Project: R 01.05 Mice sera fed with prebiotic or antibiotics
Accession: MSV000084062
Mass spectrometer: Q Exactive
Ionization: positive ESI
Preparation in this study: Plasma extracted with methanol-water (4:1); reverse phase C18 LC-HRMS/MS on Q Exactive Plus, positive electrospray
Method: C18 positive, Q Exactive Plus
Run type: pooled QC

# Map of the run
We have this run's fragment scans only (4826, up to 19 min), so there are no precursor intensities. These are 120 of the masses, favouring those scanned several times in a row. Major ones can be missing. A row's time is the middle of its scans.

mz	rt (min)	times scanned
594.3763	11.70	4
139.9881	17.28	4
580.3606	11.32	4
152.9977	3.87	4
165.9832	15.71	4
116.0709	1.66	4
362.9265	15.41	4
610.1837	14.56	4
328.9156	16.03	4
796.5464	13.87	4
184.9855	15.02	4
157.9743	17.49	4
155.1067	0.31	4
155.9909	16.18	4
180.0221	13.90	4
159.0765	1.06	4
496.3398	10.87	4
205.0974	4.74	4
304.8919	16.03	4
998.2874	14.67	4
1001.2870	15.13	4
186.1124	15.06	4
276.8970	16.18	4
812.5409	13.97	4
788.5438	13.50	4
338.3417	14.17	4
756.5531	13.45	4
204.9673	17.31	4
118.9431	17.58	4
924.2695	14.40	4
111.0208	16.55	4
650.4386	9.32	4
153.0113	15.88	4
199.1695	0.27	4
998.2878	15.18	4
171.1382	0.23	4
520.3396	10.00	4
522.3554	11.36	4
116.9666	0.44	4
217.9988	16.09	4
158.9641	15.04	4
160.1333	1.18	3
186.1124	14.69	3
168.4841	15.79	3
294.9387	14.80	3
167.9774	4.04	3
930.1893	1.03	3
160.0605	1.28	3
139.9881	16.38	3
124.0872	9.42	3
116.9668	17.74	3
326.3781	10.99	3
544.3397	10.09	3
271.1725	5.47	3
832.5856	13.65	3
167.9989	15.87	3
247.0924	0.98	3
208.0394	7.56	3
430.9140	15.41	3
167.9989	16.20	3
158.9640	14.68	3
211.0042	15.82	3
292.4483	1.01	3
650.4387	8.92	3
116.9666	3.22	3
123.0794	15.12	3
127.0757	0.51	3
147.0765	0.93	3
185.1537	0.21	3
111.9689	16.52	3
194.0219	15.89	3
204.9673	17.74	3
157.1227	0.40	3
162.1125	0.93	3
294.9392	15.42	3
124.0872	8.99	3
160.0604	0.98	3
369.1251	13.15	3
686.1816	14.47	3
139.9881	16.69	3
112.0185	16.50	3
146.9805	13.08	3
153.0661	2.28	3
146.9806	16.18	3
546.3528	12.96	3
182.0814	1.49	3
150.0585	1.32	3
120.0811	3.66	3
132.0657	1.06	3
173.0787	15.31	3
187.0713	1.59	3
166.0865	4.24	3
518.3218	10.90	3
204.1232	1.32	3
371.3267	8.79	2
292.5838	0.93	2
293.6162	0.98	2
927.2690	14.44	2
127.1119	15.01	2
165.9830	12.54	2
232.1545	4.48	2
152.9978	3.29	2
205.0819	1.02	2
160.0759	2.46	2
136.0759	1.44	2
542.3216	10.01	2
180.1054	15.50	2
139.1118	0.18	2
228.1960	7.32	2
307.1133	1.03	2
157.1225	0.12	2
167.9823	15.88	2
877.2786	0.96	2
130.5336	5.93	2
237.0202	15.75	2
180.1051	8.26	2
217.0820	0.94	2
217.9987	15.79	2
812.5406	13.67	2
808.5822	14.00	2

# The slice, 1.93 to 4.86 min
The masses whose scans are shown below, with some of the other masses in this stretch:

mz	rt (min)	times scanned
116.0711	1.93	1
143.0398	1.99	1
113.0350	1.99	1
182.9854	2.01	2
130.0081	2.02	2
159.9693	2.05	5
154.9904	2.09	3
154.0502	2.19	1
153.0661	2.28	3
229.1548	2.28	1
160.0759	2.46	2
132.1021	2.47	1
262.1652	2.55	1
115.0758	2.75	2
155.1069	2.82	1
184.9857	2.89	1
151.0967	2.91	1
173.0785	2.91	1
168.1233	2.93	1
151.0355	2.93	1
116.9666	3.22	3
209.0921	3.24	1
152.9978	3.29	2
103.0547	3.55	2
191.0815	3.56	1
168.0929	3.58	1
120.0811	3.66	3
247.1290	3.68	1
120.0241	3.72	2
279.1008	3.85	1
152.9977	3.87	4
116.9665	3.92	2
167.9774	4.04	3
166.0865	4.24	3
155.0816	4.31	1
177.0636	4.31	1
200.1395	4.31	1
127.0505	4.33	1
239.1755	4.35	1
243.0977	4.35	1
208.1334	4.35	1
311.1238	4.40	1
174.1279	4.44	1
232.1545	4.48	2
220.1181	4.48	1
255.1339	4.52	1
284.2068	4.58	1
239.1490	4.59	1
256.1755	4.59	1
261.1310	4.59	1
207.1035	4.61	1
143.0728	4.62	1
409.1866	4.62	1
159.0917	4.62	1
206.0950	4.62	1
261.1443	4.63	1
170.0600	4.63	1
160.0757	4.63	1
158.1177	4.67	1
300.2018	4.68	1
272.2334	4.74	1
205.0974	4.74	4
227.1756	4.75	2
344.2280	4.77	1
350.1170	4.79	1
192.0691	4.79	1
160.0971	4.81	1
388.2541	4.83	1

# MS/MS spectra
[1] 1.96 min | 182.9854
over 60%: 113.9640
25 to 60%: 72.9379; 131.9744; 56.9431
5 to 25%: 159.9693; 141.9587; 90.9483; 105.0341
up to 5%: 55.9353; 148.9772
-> Likely inorganic or metal-containing ion. Estimated probability 0.80.

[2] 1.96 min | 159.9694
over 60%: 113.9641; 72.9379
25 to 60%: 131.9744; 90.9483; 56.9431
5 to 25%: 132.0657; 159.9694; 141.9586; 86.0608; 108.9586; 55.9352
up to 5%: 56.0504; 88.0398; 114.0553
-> Likely inorganic or metal-containing ion. Estimated probability 0.80.

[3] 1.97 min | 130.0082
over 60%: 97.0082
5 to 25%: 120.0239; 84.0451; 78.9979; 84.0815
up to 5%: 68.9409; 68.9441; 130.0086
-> Likely aluminium adduct ion: AlC3H5NO3+. Estimated probability 0.52.

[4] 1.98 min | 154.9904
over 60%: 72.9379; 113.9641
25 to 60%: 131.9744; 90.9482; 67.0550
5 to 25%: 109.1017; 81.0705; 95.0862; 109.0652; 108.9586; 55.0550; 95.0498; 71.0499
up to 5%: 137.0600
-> Likely iron adduct ion: FeC4H7N2O+. Estimated probability 0.95.

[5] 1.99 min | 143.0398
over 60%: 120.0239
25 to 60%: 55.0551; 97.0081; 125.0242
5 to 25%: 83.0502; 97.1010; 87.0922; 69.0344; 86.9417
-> No formula scored well. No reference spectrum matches.

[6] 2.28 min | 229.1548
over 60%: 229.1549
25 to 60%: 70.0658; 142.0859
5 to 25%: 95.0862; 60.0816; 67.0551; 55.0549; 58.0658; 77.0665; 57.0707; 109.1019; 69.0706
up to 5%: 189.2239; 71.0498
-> The ion is C11H21N2O3+. Estimated probability 0.99. Class: Carboxylic acids and derivatives.
Assigned peaks:
  55.0549 = C4H7+
  57.0707 = C4H9+
  58.0658 = C3H8N+
  60.0816 = C3H10N+
  67.0551 = C5H7+
  69.0706 = C5H9+
  70.0658 = C4H8N+
  71.0498 = C4H7O+
  95.0862 = C7H11+
  109.1019 = C8H13+
  142.0859 = C7H12NO2+ (loss of C4H9NO)
  229.1549 = precursor

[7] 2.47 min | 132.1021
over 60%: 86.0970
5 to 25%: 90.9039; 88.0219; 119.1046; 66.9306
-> Likely formula C6H13NO2 ([M+H]+, ion C6H14NO2+). Estimated probability 0.96. Class: Carboxylic acids and derivatives.
Structure candidates for C6H13NO2 [M+H]+, most likely first:
  Isoleucine, CCC(C)C(N)C(=O)O: 0.27
  Leucine, CC(C)CC(N)C(=O)O: 0.05
  none of these: 0.68
Assigned peaks:
  86.0970 = C5H12N+ (loss of CH2O2)

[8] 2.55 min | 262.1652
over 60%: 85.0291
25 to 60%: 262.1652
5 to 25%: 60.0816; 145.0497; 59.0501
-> acylcarnitine; CAR 5:0;O; C12H23NO5; [M+H]+. Only the carbons, unsaturation and extra oxygens of the chain are known.
Assigned peaks:
  59.0501 = C3H7O+
  60.0816 = C3H10N+
  85.0291 = C4H5O2+
  145.0497 = C6H9O4+
  262.1652 = precursor

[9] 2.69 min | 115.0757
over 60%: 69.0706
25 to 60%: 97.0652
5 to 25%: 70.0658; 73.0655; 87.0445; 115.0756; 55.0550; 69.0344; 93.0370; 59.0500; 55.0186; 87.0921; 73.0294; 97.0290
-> Best formula C6H10O2 as [M+H]+; not identified further.
Assigned peaks:
  55.0186 = C3H3O+ (loss of C3H8O)
  55.0550 = C4H7+ (loss of C2H4O2)
  59.0500 = C3H7O+ (loss of C3H4O)
  69.0344 = C4H5O+ (loss of C2H6O)
  69.0706 = C5H9+ (loss of CH2O2)
  73.0294 = C3H5O2+ (loss of C3H6)
  73.0655 = C4H9O+ (loss of C2H2O)
  87.0445 = C4H7O2+ (loss of C2H4)
  97.0652 = C6H9O+ (loss of H2O)
  115.0756 = precursor

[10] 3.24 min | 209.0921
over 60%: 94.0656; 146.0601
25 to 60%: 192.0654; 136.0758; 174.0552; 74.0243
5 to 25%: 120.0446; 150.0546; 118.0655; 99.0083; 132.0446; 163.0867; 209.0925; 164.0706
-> [M+H]+, C10H12N2O3, Nc1ccccc1C(=O)CC(N)C(=O)O, Kynurenine [level 2] Stereochemistry is not determined. Belongs to Organic oxygen compounds / Organooxygen compounds.
Assigned peaks:
  74.0243 = C2H4NO2+
  94.0656 = C6H8N+ from *c1ccccc1N
  99.0083 = C4H3O3+
  118.0655 = C8H8N+ (loss of C2H5NO3)
  120.0446 = C7H6NO+ from *C(=O)c1ccccc1N
  132.0446 = C8H6NO+ (loss of C2H7NO2)
  136.0758 = C8H10NO+ from *CC(=O)c1ccccc1N
  146.0601 = C9H8NO+ (loss of CH5NO2)
  150.0546 = C8H8NO2+ (loss of C2H5NO)
  163.0867 = C9H11N2O+ (loss of CH2O2)
  164.0706 = C9H10NO2+ (loss of CH3NO)
  174.0552 = C10H8NO2+ (loss of H2O + NH3)
  192.0654 = C10H10NO3+ (loss of NH3)
  209.0925 = precursor

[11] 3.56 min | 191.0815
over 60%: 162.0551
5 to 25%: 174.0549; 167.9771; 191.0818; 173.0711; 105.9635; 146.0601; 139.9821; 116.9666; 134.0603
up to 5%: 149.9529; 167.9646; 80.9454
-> The ion is C10H11N2O2+. Estimated probability 1.00.
Assigned peaks:
  134.0603 = C8H8NO+ (loss of C2H3NO)
  146.0601 = C9H8NO+ (loss of CH3NO)
  162.0551 = C9H8NO2+ (loss of CH3N)
  173.0711 = C10H9N2O+ (loss of H2O)
  174.0549 = C10H8NO2+ (loss of NH3)
  191.0818 = precursor

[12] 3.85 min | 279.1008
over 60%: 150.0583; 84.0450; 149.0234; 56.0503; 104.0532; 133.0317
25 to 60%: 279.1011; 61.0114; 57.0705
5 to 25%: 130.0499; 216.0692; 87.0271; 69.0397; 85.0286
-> Tentative: gamma-Glutamylmethionine (C10H18N2O5S, [M+H]+), CSCCC(NC(=O)CCC(N)C(=O)O)C(=O)O, or a close isomer. Belongs to Organic acids and derivatives > Carboxylic acids and derivatives.
Assigned peaks:
  56.0503 = C3H6N+
  61.0114 = C2H5S+
  84.0450 = C4H6NO+
  87.0271 = C4H7S+
  104.0532 = C4H10NS+
  130.0499 = C5H8NO3+
  133.0317 = C5H9O2S+
  149.0234 = C8H5O3+
  150.0583 = C5H12NO2S+
  279.1011 = precursor

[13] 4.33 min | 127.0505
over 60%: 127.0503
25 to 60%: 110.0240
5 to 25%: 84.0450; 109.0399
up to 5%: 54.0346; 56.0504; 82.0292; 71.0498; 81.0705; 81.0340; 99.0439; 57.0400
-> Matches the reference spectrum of Thymine. Formula C5H6N2O2, ion [M+H]+, structure Cc1cnc(O)nc1O. Class: Organoheterocyclic compounds / Diazines.
Assigned peaks:
  54.0346 = C3H4N+ (loss of C2H3NO2)
  56.0504 = C3H6N+ (loss of C2HNO2)
  82.0292 = C4H4NO+ (loss of CH3NO)
  84.0450 = C4H6NO+ (loss of HNCO)
  109.0399 = C5H5N2O+ (loss of H2O)
  110.0240 = C5H4NO2+ (loss of NH3)
  127.0503 = precursor

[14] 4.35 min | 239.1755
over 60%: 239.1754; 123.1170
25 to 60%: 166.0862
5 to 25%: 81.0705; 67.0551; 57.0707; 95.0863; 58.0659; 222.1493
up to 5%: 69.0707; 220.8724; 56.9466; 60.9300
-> Likely formula C13H22N2O2 ([M+H]+, ion C13H23N2O2+). Estimated probability 0.97.
Structure candidates for C13H22N2O2 [M+H]+, most likely first:
  1-(2,2,6,6-tetramethylpiperidin-4-yl)pyrrolidine-2,5-dione, CC1(C)CC(N2C(=O)CCC2=O)CC(C)(C)N1: 0.49
  1-(2,2,6,6-tetramethylpiperidin-4-yl)pyrrolidine-2,4-dione, CC1(C)CC(N2CC(=O)CC2=O)CC(C)(C)N1: 0.12
  3-(2,2,6,6-tetramethylpiperidin-4-yl)pyrrolidine-2,5-dione, CC1(C)CC(C2CC(=O)NC2=O)CC(C)(C)N1: 0.04
  none of these: 0.35
Assigned peaks:
  57.0707 = C4H9+
  58.0659 = C3H8N+
  67.0551 = C5H7+
  69.0707 = C5H9+
  81.0705 = C6H9+
  95.0863 = C7H11+
  123.1170 = C9H15+
  166.0862 = C9H12NO2+ (loss of C4H11N)
  222.1493 = C13H20NO2+ (loss of NH3)
  239.1754 = precursor

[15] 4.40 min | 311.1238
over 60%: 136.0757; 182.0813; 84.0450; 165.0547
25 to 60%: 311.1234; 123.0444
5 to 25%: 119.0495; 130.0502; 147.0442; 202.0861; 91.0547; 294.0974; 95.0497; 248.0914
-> Glutamyltyrosine, C14H18N2O6, [M+H]+, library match (level 2). SMILES NC(CCC(=O)NC(Cc1ccc(O)cc1)C(=O)O)C(=O)O Stereochemistry is not determined. (Organic acids and derivatives > Carboxylic acids and derivatives).
Assigned peaks:
  84.0450 = C4H6NO+
  91.0547 = C7H7+ benzyl/tropylium
  95.0497 = C6H7O+ from *c1ccc(O)cc1
  119.0495 = C8H7O+
  123.0444 = C7H7O2+
  130.0502 = C5H8NO3+ from *C(=O)CCC(N)C(=O)O
  136.0757 = C8H10NO+ tyrosine immonium
  147.0442 = C9H7O2+
  165.0547 = C9H9O3+ from *C(Cc1ccc(O)cc1)C(=O)O
  182.0813 = C9H12NO3+ from *NC(Cc1ccc(O)cc1)C(=O)O
  202.0861 = C12H12NO2+
  294.0974 = C14H16NO6+ (loss of NH3)
  311.1234 = precursor

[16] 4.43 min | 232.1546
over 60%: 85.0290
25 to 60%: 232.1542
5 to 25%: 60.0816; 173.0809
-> Fragments are those of a acylcarnitine. Mass fits CAR 4:0, C11H21NO4, as [M+H]+. Branching and the place of the chain on the backbone are not determined.
Assigned peaks:
  60.0816 = C3H10N+
  85.0290 = C4H5O2+
  173.0809 = C8H13O4+ (loss of C3H9N)
  232.1542 = precursor

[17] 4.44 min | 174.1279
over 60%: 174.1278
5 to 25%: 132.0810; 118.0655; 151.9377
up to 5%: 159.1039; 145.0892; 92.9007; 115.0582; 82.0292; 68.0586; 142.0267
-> The ion is C12H16N+. Estimated probability 1.00.
Structure candidates for C12H15N [M+H]+, most likely first:
  2,2,4-Trimethyl-1,2-dihydroquinoline, CC1=CC(C)(C)Nc2ccccc21: 0.31
  none of these: 0.69
Assigned peaks:
  118.0655 = C8H8N+ (loss of C4H8)
  132.0810 = C9H10N+ (loss of C3H6)
  145.0892 = C10H11N+•
  159.1039 = C11H13N+•
  174.1278 = precursor

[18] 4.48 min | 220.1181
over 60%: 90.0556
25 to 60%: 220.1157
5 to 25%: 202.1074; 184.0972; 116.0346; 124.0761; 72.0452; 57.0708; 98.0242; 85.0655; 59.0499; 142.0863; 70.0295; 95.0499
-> Putatively pantothenic acid (C9H17NO5, [M+H]+): CC(C)(CO)C(O)C(=O)NCCC(=O)O. (Organooxygen compounds).
Assigned peaks:
  57.0708 = C4H9+
  59.0499 = C3H7O+
  70.0295 = C3H4NO+
  72.0452 = C3H6NO+
  85.0655 = C5H9O+
  90.0556 = C3H8NO2+
  95.0499 = C6H7O+
  98.0242 = C4H4NO2+
  116.0346 = C4H6NO3+ from *C(=O)NCCC(=O)O
  124.0761 = C7H10NO+
  142.0863 = C7H12NO2+ (loss of C2H6O3)
  184.0972 = C9H14NO3+ (loss of 2 H2O)
  202.1074 = C9H16NO4+ (loss of H2O)

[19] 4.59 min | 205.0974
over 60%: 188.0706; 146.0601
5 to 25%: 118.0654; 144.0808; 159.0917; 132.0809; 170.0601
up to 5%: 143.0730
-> Tryptophan, C11H12N2O2, [M+H]+, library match (level 2). SMILES NC(Cc1c[nH]c2ccccc12)C(=O)O Ambiguous: O=C(O)CNCc1c[nH]c2ccccc12 fits too. Class: Organoheterocyclic compounds / Indoles and derivatives.
Assigned peaks:
  118.0654 = C8H8N+ (loss of C3H5NO2)
  132.0809 = C9H10N+ (loss of C2H3NO2)
  144.0808 = C10H10N+ (loss of CH3NO2)
  146.0601 = C9H8NO+ (loss of C2H5NO)
  159.0917 = C10H11N2+ (loss of CH2O2)
  170.0601 = C11H8NO+ (loss of H2O + NH3)
  188.0706 = C11H10NO2+ (loss of NH3)

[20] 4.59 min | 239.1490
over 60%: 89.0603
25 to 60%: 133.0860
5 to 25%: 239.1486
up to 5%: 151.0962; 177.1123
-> The ion is C10H23O6+. Estimated probability 1.00. Class: Organooxygen compounds. May be an in-source fragment.
Assigned peaks:
  89.0603 = C4H9O2+
  133.0860 = C6H13O3+
  239.1486 = precursor

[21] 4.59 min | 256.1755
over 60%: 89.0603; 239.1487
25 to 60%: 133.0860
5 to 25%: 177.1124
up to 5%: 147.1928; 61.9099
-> Best structure, with high confidence: pentaethylene glycol, OCCOCCOCCOCCOCCO (C10H22O6, [M+NH4]+). Estimated probability 0.91. Class: Organooxygen compounds.
Structure candidates for C10H22O6 [M+NH4]+, most likely first:
  pentaethylene glycol, OCCOCCOCCOCCOCCO: 0.91
  none of these: 0.09
Assigned peaks:
  89.0603 = C4H9O2+ from *CCOCCO
  133.0860 = C6H13O3+ from *CCOCCOCCO
  177.1124 = C8H17O4+ from *CCOCCOCCOCCO

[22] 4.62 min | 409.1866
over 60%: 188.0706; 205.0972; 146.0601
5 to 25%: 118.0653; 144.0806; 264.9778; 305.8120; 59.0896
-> The ion is C22H25N4O4+. Estimated probability 0.99. Class: Indoles and derivatives.
Assigned peaks:
  118.0653 = C8H8N+
  144.0806 = C10H10N+
  146.0601 = C9H8NO+
  188.0706 = C11H10NO2+
  205.0972 = C11H13N2O2+

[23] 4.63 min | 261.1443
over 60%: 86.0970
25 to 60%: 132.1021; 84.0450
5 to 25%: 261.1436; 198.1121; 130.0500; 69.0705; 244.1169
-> Putatively gamma-Glutamylleucine (C11H20N2O5, [M+H]+): CC(C)CC(N=C(O)CCC(N)C(=O)O)C(=O)O Regioisomers cannot be ruled out by MS2. (Organic acids and derivatives > Carboxylic acids and derivatives).
Assigned peaks:
  84.0450 = C4H6NO+
  86.0970 = C5H12N+
  130.0500 = C5H8NO3+
  132.1021 = C6H14NO2+
  261.1436 = precursor

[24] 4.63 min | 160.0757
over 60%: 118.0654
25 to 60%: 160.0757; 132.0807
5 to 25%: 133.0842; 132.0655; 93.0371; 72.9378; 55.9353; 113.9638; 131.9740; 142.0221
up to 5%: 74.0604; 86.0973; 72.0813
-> Likely formula C10H9NO ([M+H]+, ion C10H10NO+). Estimated probability 0.91.
Structure candidates for C10H9NO [M+H]+, most likely first:
  3-Acetylindole, CC(=O)c1c[nH]c2ccccc12: 0.16
  Indole-3-acetaldehyde, O=CCc1c[nH]c2ccccc12: 0.07
  none of these: 0.77
Assigned peaks:
  118.0654 = C8H8N+ (loss of C2H2O)
  132.0807 = C9H10N+ (loss of CO)
  160.0757 = precursor

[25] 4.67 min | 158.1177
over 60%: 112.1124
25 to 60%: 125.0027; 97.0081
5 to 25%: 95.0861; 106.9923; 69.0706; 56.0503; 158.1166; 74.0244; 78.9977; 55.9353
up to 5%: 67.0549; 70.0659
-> The ion is C8H16NO2+. Estimated probability 0.99. Class: Carboxylic acids and derivatives.
Structure candidates for C8H15NO2 [M+H]+, most likely first:
  2-aminooct-5-enoic acid, CCC=CCCC(N)C(=O)O: 0.28
  5-propylpyrrolidine-2-carboxylic acid, CCCC1CCC(C(=O)O)N1: 0.04
  none of these: 0.68
Assigned peaks:
  56.0503 = C3H6N+
  69.0706 = C5H9+ (loss of C3H7NO2)
  74.0244 = C2H4NO2+ (loss of C6H12)
  95.0861 = C7H11+ (loss of CH5NO2)
  112.1124 = C7H14N+ (loss of CH2O2)
  158.1166 = precursor

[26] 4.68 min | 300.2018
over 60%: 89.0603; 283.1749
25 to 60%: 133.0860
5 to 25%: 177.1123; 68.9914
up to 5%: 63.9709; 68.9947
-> Best structure, with high confidence: Hexaethylene glycol, OCCOCCOCCOCCOCCOCCO (C12H26O7, [M+NH4]+). Estimated probability 0.93. Class: Organooxygen compounds.
Structure candidates for C12H26O7 [M+NH4]+, most likely first:
  Hexaethylene glycol, OCCOCCOCCOCCOCCOCCO: 0.93
  none of these: 0.07
Assigned peaks:
  89.0603 = C4H9O2+ from *CCOCCO
  133.0860 = C6H13O3+ from *CCOCCOCCO

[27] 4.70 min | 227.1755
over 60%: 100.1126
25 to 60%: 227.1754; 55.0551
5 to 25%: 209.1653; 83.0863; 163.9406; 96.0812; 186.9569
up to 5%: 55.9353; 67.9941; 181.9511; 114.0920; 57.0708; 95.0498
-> The ion is C12H23N2O2+. Estimated probability 0.98.
Assigned peaks:
  55.0551 = C4H7+
  83.0863 = C6H11+
  96.0812 = C6H10N+
  100.1126 = C6H14N+
  114.0920 = C6H12NO+
  209.1653 = C12H21N2O+ (loss of H2O)
  227.1754 = precursor

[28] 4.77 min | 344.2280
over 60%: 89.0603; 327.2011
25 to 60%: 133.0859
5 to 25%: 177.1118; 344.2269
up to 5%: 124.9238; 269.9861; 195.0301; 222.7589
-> Best structure, with high confidence: heptaethylene glycol, OCCOCCOCCOCCOCCOCCOCCO (C14H30O8, [M+NH4]+). Estimated probability 0.94. Class: Organooxygen compounds.
Structure candidates for C14H30O8 [M+NH4]+, most likely first:
  heptaethylene glycol, OCCOCCOCCOCCOCCOCCOCCO: 0.94
  none of these: 0.06
Assigned peaks:
  89.0603 = C4H9O2+ from *CCOCCO
  133.0859 = C6H13O3+ from *CCOCCOCCO
  344.2269 = precursor

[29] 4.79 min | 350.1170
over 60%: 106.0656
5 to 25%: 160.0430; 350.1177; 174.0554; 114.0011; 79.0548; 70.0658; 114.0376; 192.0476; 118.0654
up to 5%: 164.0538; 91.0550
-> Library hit: Ampicillin; C16H19N3O4S; [M+H]+; CC1(C)SC2C(N=C(O)C(N)c3ccccc3)C(=O)N2C1C(=O)O. A positional isomer or stereoisomer could give the same spectrum. Belongs to Lactams.
Assigned peaks:
  70.0658 = C4H8N+
  79.0548 = C6H7+ from *c1ccccc1
  91.0550 = C7H7+ benzyl/tropylium
  106.0656 = C7H8N+ from *C(N)c1ccccc1
  114.0011 = C4H4NOS+
  114.0376 = C5H8NS+
  118.0654 = C8H8N+
  160.0430 = C6H10NO2S+
  164.0538 = C9H10NS+
  174.0554 = C10H8NO2+
  192.0476 = C10H10NOS+
  350.1177 = precursor

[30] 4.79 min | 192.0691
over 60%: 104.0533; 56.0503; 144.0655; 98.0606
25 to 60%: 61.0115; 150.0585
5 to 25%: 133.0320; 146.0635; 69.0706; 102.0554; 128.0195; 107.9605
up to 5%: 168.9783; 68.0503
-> C7H13NO3S, seen as [M+H]+. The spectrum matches N-acetyl-dl-methionine, CSCCC(N=C(C)O)C(=O)O (MSI level 2). The spectrum does not separate it from CCCC(=O)NC(CS)C(=O)O. (Organic acids and derivatives > Carboxylic acids and derivatives).
Assigned peaks:
  56.0503 = C3H6N+
  61.0115 = C2H5S+
  98.0606 = C5H8NO+ (loss of C2H6O2S)
  102.0554 = C4H8NO2+ (loss of C3H6OS)
  104.0533 = C4H10NS+ (loss of C3H4O3)
  133.0320 = C5H9O2S+ (loss of C2H5NO)
  144.0655 = C6H10NO3+ (loss of CH4S)
  146.0635 = C6H12NOS+ (loss of CH2O2)
  150.0585 = C5H12NO2S+ (loss of C2H2O)

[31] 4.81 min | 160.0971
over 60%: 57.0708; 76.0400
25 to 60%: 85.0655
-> The ion is C7H14NO3+. Estimated probability 1.00. Class: Carboxylic acids and derivatives.
Assigned peaks:
  57.0708 = C4H9+
  76.0400 = C2H6NO2+ (loss of C5H8O)
  85.0655 = C5H9O+ (loss of C2H5NO2)

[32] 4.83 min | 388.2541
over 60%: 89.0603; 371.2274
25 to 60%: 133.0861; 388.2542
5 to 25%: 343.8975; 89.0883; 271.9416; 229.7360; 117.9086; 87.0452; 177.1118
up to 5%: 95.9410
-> Best structure, with high confidence: Octaethylene glycol, OCCOCCOCCOCCOCCOCCOCCOCCO (C16H34O9, [M+NH4]+). Estimated probability 0.90. Class: Organooxygen compounds.
Structure candidates for C16H34O9 [M+NH4]+, most likely first:
  Octaethylene glycol, OCCOCCOCCOCCOCCOCCOCCOCCO: 0.90
  none of these: 0.10
Assigned peaks:
  87.0452 = C4H7O2+
  89.0603 = C4H9O2+ from *CCOCCO
  133.0861 = C6H13O3+ from *CCOCCOCCO
  388.2542 = precursor

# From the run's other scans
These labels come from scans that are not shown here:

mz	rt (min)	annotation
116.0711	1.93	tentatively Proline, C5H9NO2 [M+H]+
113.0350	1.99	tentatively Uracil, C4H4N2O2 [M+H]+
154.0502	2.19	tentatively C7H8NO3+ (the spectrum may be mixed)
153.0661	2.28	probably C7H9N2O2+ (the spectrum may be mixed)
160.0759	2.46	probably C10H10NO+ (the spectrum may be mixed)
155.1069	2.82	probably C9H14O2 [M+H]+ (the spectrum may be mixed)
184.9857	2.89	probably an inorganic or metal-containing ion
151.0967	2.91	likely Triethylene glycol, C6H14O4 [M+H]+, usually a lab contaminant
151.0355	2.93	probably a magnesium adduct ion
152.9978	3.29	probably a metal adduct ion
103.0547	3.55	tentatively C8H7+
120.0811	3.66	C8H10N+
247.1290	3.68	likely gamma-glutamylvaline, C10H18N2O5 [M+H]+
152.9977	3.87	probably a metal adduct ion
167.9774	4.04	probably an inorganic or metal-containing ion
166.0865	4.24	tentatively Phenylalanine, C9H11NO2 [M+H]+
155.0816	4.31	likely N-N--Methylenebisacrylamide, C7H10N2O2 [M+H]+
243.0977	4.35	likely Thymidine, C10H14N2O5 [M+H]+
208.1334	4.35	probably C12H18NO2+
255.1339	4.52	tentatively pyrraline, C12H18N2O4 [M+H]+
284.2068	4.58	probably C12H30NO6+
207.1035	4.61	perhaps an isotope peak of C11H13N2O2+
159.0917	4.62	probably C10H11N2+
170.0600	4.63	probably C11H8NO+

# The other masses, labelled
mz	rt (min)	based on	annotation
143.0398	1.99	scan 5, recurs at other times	unlabelled (perhaps background, or a peak's tail)
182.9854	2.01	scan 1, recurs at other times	probably an inorganic or metal-containing ion (perhaps background, or a peak's tail)
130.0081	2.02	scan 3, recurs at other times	probably an aluminium adduct ion (perhaps background, or a peak's tail)
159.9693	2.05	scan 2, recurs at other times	probably an inorganic or metal-containing ion (perhaps background, or a peak's tail)
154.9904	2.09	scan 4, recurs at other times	probably an iron adduct ion (perhaps background, or a peak's tail)
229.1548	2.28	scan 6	C11H21N2O3+
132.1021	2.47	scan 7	probably C6H13NO2 [M+H]+
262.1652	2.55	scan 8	CAR 5:0;O, C12H23NO5 [M+H]+
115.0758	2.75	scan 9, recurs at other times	probably C6H10O2 [M+H]+ (perhaps background, or a peak's tail)
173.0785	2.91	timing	probably [M+Na]+ of the molecule that gives 151.0967 (likely Triethylene glycol), usually a lab contaminant
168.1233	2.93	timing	probably [M+NH4]+ of the molecule that gives 151.0967 (likely Triethylene glycol), usually a lab contaminant
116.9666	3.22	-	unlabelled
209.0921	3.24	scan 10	putatively Kynurenine, C10H12N2O3 [M+H]+
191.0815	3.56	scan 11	C10H11N2O2+
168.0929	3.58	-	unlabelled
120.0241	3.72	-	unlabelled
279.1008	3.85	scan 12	tentatively gamma-Glutamylmethionine or an isomer, C10H18N2O5S [M+H]+
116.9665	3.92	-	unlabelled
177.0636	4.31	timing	probably [M+Na]+ of the molecule that gives 155.0816 (likely N-N--Methylenebisacrylamide)
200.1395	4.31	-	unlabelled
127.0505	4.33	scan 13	putatively Thymine, C5H6N2O2 [M+H]+
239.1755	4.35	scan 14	probably C13H22N2O2 [M+H]+
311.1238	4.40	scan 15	putatively Glutamyltyrosine, C14H18N2O6 [M+H]+
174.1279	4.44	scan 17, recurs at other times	C12H16N+ (perhaps background, or a peak's tail)
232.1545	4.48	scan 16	CAR 4:0, C11H21NO4 [M+H]+
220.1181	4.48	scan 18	putatively pantothenic acid, C9H17NO5 [M+H]+
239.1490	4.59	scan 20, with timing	probably [M+H]+ of the molecule that gives 256.1755 (pentaethylene glycol), usually a lab contaminant
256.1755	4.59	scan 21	pentaethylene glycol, C10H22O6 [M+NH4]+, usually a lab contaminant
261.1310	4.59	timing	probably [M+Na]+ of the molecule that gives 256.1755 (pentaethylene glycol), usually a lab contaminant
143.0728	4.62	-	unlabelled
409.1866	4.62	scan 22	C22H25N4O4+
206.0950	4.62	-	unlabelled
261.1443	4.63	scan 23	putatively gamma-Glutamylleucine or an isomer, C11H20N2O5 [M+H]+
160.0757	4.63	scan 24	probably C10H9NO [M+H]+
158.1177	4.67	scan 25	C8H16NO2+
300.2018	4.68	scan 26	Hexaethylene glycol, C12H26O7 [M+NH4]+, usually a lab contaminant
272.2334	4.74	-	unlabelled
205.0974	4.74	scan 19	putatively Tryptophan or an isomer, C11H12N2O2 [M+H]+
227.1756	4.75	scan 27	C12H23N2O2+
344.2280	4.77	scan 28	heptaethylene glycol, C14H30O8 [M+NH4]+, usually a lab contaminant
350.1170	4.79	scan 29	putatively Ampicillin, C16H19N3O4S [M+H]+
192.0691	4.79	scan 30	putatively N-acetyl-dl-methionine or an isomer, C7H13NO3S [M+H]+
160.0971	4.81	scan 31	C7H14NO3+
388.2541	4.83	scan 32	Octaethylene glycol, C16H34O9 [M+NH4]+, usually a lab contaminant

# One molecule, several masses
- At 2.91 min, 3 masses probably come from one molecule, likely Triethylene glycol (C6H14O4), usually a lab contaminant: 151.0967 [M+H]+, 173.0785 [M+Na]+ and 168.1233 [M+NH4]+.
- At 4.31 min, 2 masses probably come from one molecule, likely N-N--Methylenebisacrylamide (C7H10N2O2): 155.0816 [M+H]+ and 177.0636 [M+Na]+.
- At 4.59 min, 3 masses probably come from one molecule, pentaethylene glycol (C10H22O6), usually a lab contaminant: 256.1755 [M+NH4]+, 239.1490 [M+H]+ and 261.1310 [M+Na]+.